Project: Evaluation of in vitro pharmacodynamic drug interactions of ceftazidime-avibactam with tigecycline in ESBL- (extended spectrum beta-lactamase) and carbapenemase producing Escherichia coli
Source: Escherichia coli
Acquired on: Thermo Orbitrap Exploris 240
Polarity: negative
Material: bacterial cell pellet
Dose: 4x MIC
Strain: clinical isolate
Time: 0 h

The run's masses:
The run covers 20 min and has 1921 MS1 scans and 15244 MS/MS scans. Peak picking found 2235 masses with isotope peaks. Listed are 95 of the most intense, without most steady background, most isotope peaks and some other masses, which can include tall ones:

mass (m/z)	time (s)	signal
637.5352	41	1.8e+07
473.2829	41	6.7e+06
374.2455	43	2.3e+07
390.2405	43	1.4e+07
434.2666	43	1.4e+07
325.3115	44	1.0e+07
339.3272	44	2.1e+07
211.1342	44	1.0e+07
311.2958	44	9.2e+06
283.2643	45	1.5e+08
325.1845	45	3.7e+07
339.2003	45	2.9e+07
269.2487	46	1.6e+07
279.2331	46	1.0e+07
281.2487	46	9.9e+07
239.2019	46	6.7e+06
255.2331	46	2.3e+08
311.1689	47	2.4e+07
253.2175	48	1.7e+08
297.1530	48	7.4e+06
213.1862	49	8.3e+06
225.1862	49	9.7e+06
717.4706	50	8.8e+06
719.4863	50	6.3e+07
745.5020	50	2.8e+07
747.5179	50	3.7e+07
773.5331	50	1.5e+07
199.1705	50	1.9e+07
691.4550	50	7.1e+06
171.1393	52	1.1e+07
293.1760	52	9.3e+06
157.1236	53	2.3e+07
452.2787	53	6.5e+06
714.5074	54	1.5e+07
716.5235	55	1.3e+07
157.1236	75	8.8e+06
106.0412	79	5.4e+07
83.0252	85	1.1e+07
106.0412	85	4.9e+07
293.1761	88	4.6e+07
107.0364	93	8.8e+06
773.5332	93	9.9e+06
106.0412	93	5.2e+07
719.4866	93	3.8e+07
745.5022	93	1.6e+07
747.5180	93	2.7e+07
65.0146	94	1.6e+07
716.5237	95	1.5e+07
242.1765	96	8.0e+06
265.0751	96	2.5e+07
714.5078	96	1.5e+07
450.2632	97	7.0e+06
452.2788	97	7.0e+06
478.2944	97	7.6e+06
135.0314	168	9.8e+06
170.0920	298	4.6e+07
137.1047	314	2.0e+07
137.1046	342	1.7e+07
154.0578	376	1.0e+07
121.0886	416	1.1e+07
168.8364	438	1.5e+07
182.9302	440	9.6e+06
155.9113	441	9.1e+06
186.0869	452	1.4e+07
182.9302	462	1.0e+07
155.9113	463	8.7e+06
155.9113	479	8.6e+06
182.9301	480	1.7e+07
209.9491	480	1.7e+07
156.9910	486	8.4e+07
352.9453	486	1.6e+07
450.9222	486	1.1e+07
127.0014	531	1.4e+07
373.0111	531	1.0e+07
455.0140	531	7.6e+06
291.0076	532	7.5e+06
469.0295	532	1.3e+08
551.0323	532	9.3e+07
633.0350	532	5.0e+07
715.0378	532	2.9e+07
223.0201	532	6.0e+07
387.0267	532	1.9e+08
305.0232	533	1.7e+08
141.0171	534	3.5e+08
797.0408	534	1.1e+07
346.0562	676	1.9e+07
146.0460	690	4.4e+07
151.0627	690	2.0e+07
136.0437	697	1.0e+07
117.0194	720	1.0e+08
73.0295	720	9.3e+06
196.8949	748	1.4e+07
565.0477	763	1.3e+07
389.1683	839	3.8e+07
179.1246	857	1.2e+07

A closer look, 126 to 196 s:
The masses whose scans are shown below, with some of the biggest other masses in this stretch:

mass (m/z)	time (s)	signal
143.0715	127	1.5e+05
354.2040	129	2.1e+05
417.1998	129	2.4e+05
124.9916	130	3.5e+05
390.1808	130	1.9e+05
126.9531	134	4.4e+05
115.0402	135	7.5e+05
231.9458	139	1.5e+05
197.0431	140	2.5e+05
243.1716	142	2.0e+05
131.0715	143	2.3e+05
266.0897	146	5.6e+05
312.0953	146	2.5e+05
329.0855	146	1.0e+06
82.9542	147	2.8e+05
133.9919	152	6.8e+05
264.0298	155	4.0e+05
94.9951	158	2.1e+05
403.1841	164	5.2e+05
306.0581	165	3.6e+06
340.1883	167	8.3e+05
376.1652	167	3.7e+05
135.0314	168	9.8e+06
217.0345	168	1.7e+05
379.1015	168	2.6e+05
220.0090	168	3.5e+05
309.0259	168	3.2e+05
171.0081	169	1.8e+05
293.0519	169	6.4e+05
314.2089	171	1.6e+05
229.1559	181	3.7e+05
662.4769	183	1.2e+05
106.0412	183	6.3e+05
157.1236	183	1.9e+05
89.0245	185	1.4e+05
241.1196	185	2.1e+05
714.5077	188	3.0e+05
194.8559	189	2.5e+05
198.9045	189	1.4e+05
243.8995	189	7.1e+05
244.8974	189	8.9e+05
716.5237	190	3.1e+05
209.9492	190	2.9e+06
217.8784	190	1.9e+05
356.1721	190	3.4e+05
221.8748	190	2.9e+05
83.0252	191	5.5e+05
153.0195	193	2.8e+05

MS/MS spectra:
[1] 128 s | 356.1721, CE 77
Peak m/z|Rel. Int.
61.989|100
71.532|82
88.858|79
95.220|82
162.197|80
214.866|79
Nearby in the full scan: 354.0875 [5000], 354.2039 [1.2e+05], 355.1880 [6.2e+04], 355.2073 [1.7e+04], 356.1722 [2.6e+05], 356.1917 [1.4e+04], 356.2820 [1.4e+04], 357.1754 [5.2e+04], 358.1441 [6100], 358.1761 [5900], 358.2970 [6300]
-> Best ion formula, uncertain: C17H26NO7-. This ion alone may not settle the call. Much of the strong signal is not assigned to this ion.

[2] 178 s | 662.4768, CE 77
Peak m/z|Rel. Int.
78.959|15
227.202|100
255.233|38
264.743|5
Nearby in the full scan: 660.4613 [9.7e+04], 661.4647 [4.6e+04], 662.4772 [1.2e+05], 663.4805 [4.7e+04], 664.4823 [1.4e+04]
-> Likely formula C35H70NO8P ([M-H]-, ion C35H69NO8P-). (p = 0.99). Likely class: Glycerophospholipids.
Assigned peaks:
78.959: O3P-
227.202: C14H27O2-
255.233: C16H31O2-

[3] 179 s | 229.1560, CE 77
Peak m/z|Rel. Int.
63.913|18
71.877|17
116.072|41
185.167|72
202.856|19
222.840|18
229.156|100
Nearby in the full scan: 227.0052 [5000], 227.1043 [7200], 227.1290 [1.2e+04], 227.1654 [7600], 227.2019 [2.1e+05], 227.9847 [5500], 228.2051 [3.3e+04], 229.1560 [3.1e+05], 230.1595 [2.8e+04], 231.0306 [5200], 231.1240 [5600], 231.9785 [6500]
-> Likely formula C11H22N2O3 ([M-H]-, ion C11H21N2O3-). (p = 0.99). Likely class: Carboxylic acids and derivatives.
Assigned peaks:
116.072: C5H10NO2-
185.167: C10H21N2O-
229.156: C11H21N2O3- precursor

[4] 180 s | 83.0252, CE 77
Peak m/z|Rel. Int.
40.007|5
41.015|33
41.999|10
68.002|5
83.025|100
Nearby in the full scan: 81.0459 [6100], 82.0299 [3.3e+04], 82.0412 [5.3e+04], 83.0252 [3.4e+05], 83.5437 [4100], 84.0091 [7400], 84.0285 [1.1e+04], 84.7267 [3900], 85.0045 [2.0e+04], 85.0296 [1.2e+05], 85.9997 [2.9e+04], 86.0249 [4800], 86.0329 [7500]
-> Likely formula C3H4N2O ([M-H]-, ion C3H3N2O-). (p = 0.97).
Assigned peaks:
41.999: CNO-
68.002: C2N2O-•
83.025: C3H3N2O- precursor
Candidates for C3H4N2O [M-H]-, with the chance of each:
N-cyanoacetamide, CC(=O)NC#N (0.43)
none of these (0.57)

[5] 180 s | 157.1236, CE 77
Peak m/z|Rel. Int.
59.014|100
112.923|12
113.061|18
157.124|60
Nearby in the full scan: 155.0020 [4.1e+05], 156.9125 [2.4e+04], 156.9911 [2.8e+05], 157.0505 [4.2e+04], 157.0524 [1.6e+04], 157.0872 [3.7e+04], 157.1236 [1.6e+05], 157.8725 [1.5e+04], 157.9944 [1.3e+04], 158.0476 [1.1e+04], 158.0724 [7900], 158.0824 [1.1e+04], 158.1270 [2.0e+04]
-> Likely formula C9H18O2 ([M-H]-, ion C9H17O2-). (p = 0.98).
Assigned peaks:
59.014: C2H3O2-
113.061: C6H9O2-
157.124: C9H17O2- precursor

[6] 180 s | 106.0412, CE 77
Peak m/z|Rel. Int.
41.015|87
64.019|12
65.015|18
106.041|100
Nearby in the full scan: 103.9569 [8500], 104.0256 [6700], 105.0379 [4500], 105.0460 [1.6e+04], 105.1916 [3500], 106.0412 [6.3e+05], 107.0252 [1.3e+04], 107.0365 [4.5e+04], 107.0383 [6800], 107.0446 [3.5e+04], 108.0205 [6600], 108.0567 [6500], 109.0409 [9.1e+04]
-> Likely formula C5H5N3 ([M-H]-, ion C5H4N3-). (p = 0.90).
Assigned peaks:
64.019: C4H2N-
65.015: C3HN2-
106.041: C5H4N3- precursor
Candidates for C5H5N3 [M-H]-, with the chance of each:
5-ethynyl-1H-imidazol-2-amine, C#Cc1cnc(N)[nH]1 (0.11)
CC(CC#N)=NC#N (in silico) (0.04)
none of these (0.85)

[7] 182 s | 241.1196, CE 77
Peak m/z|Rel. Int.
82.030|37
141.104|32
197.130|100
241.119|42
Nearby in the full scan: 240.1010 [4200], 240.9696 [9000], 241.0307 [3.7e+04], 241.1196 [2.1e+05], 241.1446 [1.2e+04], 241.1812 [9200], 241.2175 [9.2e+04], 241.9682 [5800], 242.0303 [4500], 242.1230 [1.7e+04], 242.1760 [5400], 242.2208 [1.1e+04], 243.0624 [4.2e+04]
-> Likely formula C11H18N2O4 ([M-H]-, ion C11H17N2O4-). (p = 0.98). Likely class: Carboxylic acids and derivatives.
Assigned peaks:
82.030: C4H4NO-
141.104: C7H13N2O-
197.130: C10H17N2O2-
241.119: C11H17N2O4- precursor
Candidates for C11H18N2O4 [M-H]-, with the chance of each:
Pyroglutamylleucine, CC(C)CC(NC(=O)C1CCC(=O)N1)C(=O)O (0.41)
PyroglutamylIsoleucine, CCC(C)C(NC(=O)C1CCC(=O)N1)C(=O)O (0.28)
2-[(5-oxopyrrolidine-2-carbonyl)amino]hexanoic acid, CCCCC(NC(=O)C1CCC(=O)N1)C(=O)O (0.05)
none of these (0.26)

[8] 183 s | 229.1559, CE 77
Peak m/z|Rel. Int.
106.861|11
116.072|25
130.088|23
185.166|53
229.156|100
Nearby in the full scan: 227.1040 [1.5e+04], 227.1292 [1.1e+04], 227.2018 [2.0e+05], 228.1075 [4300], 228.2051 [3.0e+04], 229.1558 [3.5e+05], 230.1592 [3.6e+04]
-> Likely formula C11H22N2O3 ([M-H]-, ion C11H21N2O3-). (p = 1.00). Likely class: Carboxylic acids and derivatives.
Assigned peaks:
116.072: C5H10NO2-
130.088: C6H12NO2-
185.166: C10H21N2O-
229.156: C11H21N2O3- precursor
Candidates for C11H22N2O3 [M-H]-, with the chance of each:
Valylleucine, CC(C)CC(NC(=O)C(N)C(C)C)C(=O)O (0.24)
ValylIsoleucine, CCC(C)C(NC(=O)C(N)C(C)C)C(=O)O (0.15)
Leucylvaline, CC(C)CC(N)C(=O)NC(C(=O)O)C(C)C (0.03)
none of these (0.58)

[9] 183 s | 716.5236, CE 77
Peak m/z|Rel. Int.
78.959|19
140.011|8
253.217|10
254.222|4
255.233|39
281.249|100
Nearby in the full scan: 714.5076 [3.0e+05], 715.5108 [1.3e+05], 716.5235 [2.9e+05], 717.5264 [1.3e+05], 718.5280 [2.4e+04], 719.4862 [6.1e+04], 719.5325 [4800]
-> phosphatidylethanolamine; PE 16:0_18:1; C39H76NO8P; [M-H]-.
Assigned peaks:
78.959: O3P-
140.011: C2H7NO4P-
253.217: C16H29O2-
255.233: C16H31O2-
281.249: C18H33O2-

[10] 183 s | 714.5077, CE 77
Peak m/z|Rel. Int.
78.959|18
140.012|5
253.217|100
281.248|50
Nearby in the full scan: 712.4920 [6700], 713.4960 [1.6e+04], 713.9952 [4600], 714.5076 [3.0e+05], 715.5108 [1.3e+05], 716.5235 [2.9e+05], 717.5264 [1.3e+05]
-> Level 3: PE 16:1_18:1 | C39H74NO8P | [M-H]-.
Assigned peaks:
78.959: O3P-
140.012: C2H7NO4P-
253.217: C16H29O2-
281.248: C18H33O2-

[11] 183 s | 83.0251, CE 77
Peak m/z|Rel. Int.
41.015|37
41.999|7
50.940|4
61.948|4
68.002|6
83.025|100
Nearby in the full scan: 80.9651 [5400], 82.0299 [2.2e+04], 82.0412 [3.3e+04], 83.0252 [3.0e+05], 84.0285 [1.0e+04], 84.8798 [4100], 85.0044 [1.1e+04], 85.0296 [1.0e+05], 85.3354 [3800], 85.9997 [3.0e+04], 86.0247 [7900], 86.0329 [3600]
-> Likely formula C3H4N2O ([M-H]-, ion C3H3N2O-). (p = 0.98).
Assigned peaks:
41.999: CNO-
68.002: C2N2O-•
83.025: C3H3N2O- precursor
Candidates for C3H4N2O [M-H]-, with the chance of each:
N-cyanoacetamide, CC(=O)NC#N (0.29)
none of these (0.71)

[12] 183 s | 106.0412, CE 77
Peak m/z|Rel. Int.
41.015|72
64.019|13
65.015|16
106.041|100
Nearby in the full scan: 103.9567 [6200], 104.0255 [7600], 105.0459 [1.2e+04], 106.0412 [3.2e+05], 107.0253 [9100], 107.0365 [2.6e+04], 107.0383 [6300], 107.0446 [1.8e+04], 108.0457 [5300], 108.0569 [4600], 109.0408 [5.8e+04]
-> Likely formula C5H5N3 ([M-H]-, ion C5H4N3-). (p = 0.90).
Assigned peaks:
64.019: C4H2N-
65.015: C3HN2-
106.041: C5H4N3- precursor
Candidates for C5H5N3 [M-H]-, with the chance of each:
5-ethynyl-1H-imidazol-2-amine, C#Cc1cnc(N)[nH]1 (0.11)
CC(CC#N)=NC#N (in silico) (0.04)
none of these (0.85)

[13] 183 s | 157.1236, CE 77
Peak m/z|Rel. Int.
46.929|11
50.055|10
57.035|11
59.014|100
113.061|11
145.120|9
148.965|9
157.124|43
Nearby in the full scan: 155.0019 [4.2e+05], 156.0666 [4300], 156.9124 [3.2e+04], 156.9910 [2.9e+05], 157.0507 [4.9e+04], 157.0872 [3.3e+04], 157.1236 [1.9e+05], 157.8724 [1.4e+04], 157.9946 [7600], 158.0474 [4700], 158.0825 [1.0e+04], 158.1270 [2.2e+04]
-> Likely formula C9H18O2 ([M-H]-, ion C9H17O2-). (p = 0.97).
Assigned peaks:
57.035: C3H5O-
59.014: C2H3O2-
113.061: C6H9O2-
157.124: C9H17O2- precursor

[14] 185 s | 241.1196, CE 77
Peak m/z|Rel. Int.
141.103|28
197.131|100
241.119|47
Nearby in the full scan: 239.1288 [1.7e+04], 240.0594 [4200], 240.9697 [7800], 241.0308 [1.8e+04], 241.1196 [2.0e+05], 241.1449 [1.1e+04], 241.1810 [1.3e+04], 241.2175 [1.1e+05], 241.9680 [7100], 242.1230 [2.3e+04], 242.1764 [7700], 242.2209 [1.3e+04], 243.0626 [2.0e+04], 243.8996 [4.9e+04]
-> Likely formula C11H18N2O4 ([M-H]-, ion C11H17N2O4-). (p = 0.93).
Assigned peaks:
141.103: C7H13N2O-
197.131: C10H17N2O2-
241.119: C11H17N2O4- precursor
Candidates for C11H18N2O4 [M-H]-, with the chance of each:
Pyroglutamylleucine, CC(C)CC(NC(=O)C1CCC(=O)N1)C(=O)O (0.12)
CC(C)CC1NC(=O)C(CCC(=O)O)NC1=O (0.04)
none of these (0.84)

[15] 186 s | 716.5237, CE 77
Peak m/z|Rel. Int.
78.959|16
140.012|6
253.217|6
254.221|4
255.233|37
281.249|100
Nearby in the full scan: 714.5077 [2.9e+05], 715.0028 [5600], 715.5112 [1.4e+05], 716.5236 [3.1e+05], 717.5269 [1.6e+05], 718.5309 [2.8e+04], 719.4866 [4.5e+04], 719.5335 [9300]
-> phosphatidylethanolamine; PE 16:0_18:1; C39H76NO8P; [M-H]-.
Assigned peaks:
78.959: O3P-
140.012: C2H7NO4P-
253.217: C16H29O2-
255.233: C16H31O2-
281.249: C18H33O2-

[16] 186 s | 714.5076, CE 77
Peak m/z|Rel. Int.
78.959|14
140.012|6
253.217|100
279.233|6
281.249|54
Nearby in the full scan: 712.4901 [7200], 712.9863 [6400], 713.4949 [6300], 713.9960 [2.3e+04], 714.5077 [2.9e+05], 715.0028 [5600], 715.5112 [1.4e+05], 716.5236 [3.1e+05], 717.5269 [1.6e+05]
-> [M-H]- of PE 16:1_18:1, C39H74NO8P (rule-based lipid annotation). Chain lengths come from the fragments; sn-positions and double-bond positions are open.
Assigned peaks:
78.959: O3P-
140.012: C2H7NO4P-
253.217: C16H29O2-
279.233: C18H31O2-
281.249: C18H33O2-

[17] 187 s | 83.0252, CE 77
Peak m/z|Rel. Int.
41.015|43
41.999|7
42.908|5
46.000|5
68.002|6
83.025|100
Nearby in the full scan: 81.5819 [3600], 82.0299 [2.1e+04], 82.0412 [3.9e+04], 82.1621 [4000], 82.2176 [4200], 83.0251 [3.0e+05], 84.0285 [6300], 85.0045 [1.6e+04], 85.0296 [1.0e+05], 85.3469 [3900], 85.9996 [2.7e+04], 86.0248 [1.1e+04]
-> Likely formula C3H4N2O ([M-H]-, ion C3H3N2O-). (p = 0.98).
Assigned peaks:
41.999: CNO-
68.002: C2N2O-•
83.025: C3H3N2O- precursor
Candidates for C3H4N2O [M-H]-, with the chance of each:
N-cyanoacetamide, CC(=O)NC#N (0.29)
none of these (0.71)

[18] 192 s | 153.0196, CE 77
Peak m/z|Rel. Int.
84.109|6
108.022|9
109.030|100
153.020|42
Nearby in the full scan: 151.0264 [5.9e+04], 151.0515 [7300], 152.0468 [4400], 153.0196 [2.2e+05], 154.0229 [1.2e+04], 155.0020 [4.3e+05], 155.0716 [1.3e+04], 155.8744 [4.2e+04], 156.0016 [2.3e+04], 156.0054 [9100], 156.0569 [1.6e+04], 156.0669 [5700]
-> Likely formula C7H6O4 ([M-H]-, ion C7H5O4-). (p = 0.93).
Assigned peaks:
109.030: C6H5O2-
153.020: C7H5O4- precursor
Candidates for C7H6O4 [M-H]-, with the chance of each:
2,5-dihydroxybenzoic acid, O=C(O)c1cc(O)ccc1O (0.41)
2,4-Dihydroxybenzoic acid, O=C(O)c1ccc(O)cc1O (0.11)
none of these (0.48)

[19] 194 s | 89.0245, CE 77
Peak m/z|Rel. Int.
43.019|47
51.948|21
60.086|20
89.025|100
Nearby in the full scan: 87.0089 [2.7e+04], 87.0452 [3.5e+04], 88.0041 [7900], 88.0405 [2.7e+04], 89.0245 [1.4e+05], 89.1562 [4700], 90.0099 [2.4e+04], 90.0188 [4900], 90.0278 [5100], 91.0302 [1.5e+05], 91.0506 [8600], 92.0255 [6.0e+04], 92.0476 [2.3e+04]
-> The ion is C3H5O3-. (p = 1.00).
Assigned peaks:
43.019: C2H3O-
89.025: C3H5O3- precursor

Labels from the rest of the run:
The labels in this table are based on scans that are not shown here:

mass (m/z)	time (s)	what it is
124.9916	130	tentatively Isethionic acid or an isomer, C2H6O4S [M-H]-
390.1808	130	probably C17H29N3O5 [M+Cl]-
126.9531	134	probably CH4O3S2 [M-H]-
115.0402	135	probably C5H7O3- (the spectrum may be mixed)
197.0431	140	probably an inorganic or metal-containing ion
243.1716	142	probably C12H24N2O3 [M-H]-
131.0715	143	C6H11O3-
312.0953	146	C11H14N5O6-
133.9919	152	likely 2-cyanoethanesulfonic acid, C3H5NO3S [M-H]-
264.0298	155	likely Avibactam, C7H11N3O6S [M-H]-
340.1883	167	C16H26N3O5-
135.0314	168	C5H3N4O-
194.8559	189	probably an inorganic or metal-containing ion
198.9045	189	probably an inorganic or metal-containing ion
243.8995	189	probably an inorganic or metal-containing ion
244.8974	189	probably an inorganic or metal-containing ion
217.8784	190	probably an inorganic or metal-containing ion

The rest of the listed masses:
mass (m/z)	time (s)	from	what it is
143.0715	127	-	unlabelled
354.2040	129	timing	probably [M-H]- of the molecule that gives 390.1808 (C17H29N3O5)
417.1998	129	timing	probably [M+NO3]- of the molecule that gives 390.1808 (C17H29N3O5)
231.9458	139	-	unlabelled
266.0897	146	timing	probably [M-H]- of the molecule that gives 312.0953 (C10H13N5O4)
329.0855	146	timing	probably [M+NO3]- of the molecule that gives 312.0953 (C10H13N5O4)
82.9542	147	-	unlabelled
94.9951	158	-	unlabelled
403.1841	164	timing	probably [M+NO3]- of the molecule that gives 340.1883 (C16H27N3O5)
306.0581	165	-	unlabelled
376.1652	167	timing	probably [M+Cl]- of the molecule that gives 340.1883 (C16H27N3O5)
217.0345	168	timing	probably [M-H+CH3COONa]- of the molecule that gives 135.0314 (C5H4N4O)
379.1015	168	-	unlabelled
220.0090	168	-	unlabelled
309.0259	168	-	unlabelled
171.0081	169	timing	probably [M+Cl]- of the molecule that gives 135.0314 (C5H4N4O)
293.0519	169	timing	probably [2M+Na-2H]- of the molecule that gives 135.0314 (C5H4N4O)
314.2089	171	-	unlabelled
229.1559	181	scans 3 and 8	probably C11H22N2O3 [M-H]-
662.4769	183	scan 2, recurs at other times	probably C35H70NO8P [M-H]- (perhaps background, or a peak's tail)
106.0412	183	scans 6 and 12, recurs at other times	probably C5H5N3 [M-H]- (perhaps background, or a peak's tail)
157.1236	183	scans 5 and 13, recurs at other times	probably C9H18O2 [M-H]- (perhaps background, or a peak's tail)
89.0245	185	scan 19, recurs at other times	C3H5O3- (perhaps background, or a peak's tail)
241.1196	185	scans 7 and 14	probably C11H18N2O4 [M-H]-
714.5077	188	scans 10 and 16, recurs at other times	PE 16:1_18:1, C39H74NO8P [M-H]- (perhaps background, or a peak's tail)
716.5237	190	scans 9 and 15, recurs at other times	PE 16:0_18:1, C39H76NO8P [M-H]- (perhaps background, or a peak's tail)
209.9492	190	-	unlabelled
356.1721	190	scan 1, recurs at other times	tentatively C17H26NO7- (the spectrum may be mixed) (perhaps background, or a peak's tail)
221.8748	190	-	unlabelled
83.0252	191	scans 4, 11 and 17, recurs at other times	probably C3H4N2O [M-H]- (perhaps background, or a peak's tail)
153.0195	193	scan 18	probably C7H6O4 [M-H]-

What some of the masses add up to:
- At 130 s, 3 masses probably come from one molecule, C17H29N3O5: 390.1808 [M+Cl]-, 354.2040 [M-H]- and 417.1998 [M+NO3]-.
- At 146 s, 3 masses probably come from one molecule, C10H13N5O4: 312.0953 [M+HCOO]-, 266.0897 [M-H]- and 329.0855 [M+NO3]-.
- At 167 s, 3 masses probably come from one molecule, C16H27N3O5: 340.1883 [M-H]-, 376.1652 [M+Cl]- and 403.1841 [M+NO3]-.
- At 168 s, 4 masses probably come from one molecule, C5H4N4O: 135.0314 [M-H]-, 171.0081 [M+Cl]-, 217.0345 [M-H+CH3COONa]- and 293.0519 [2M+Na-2H]-.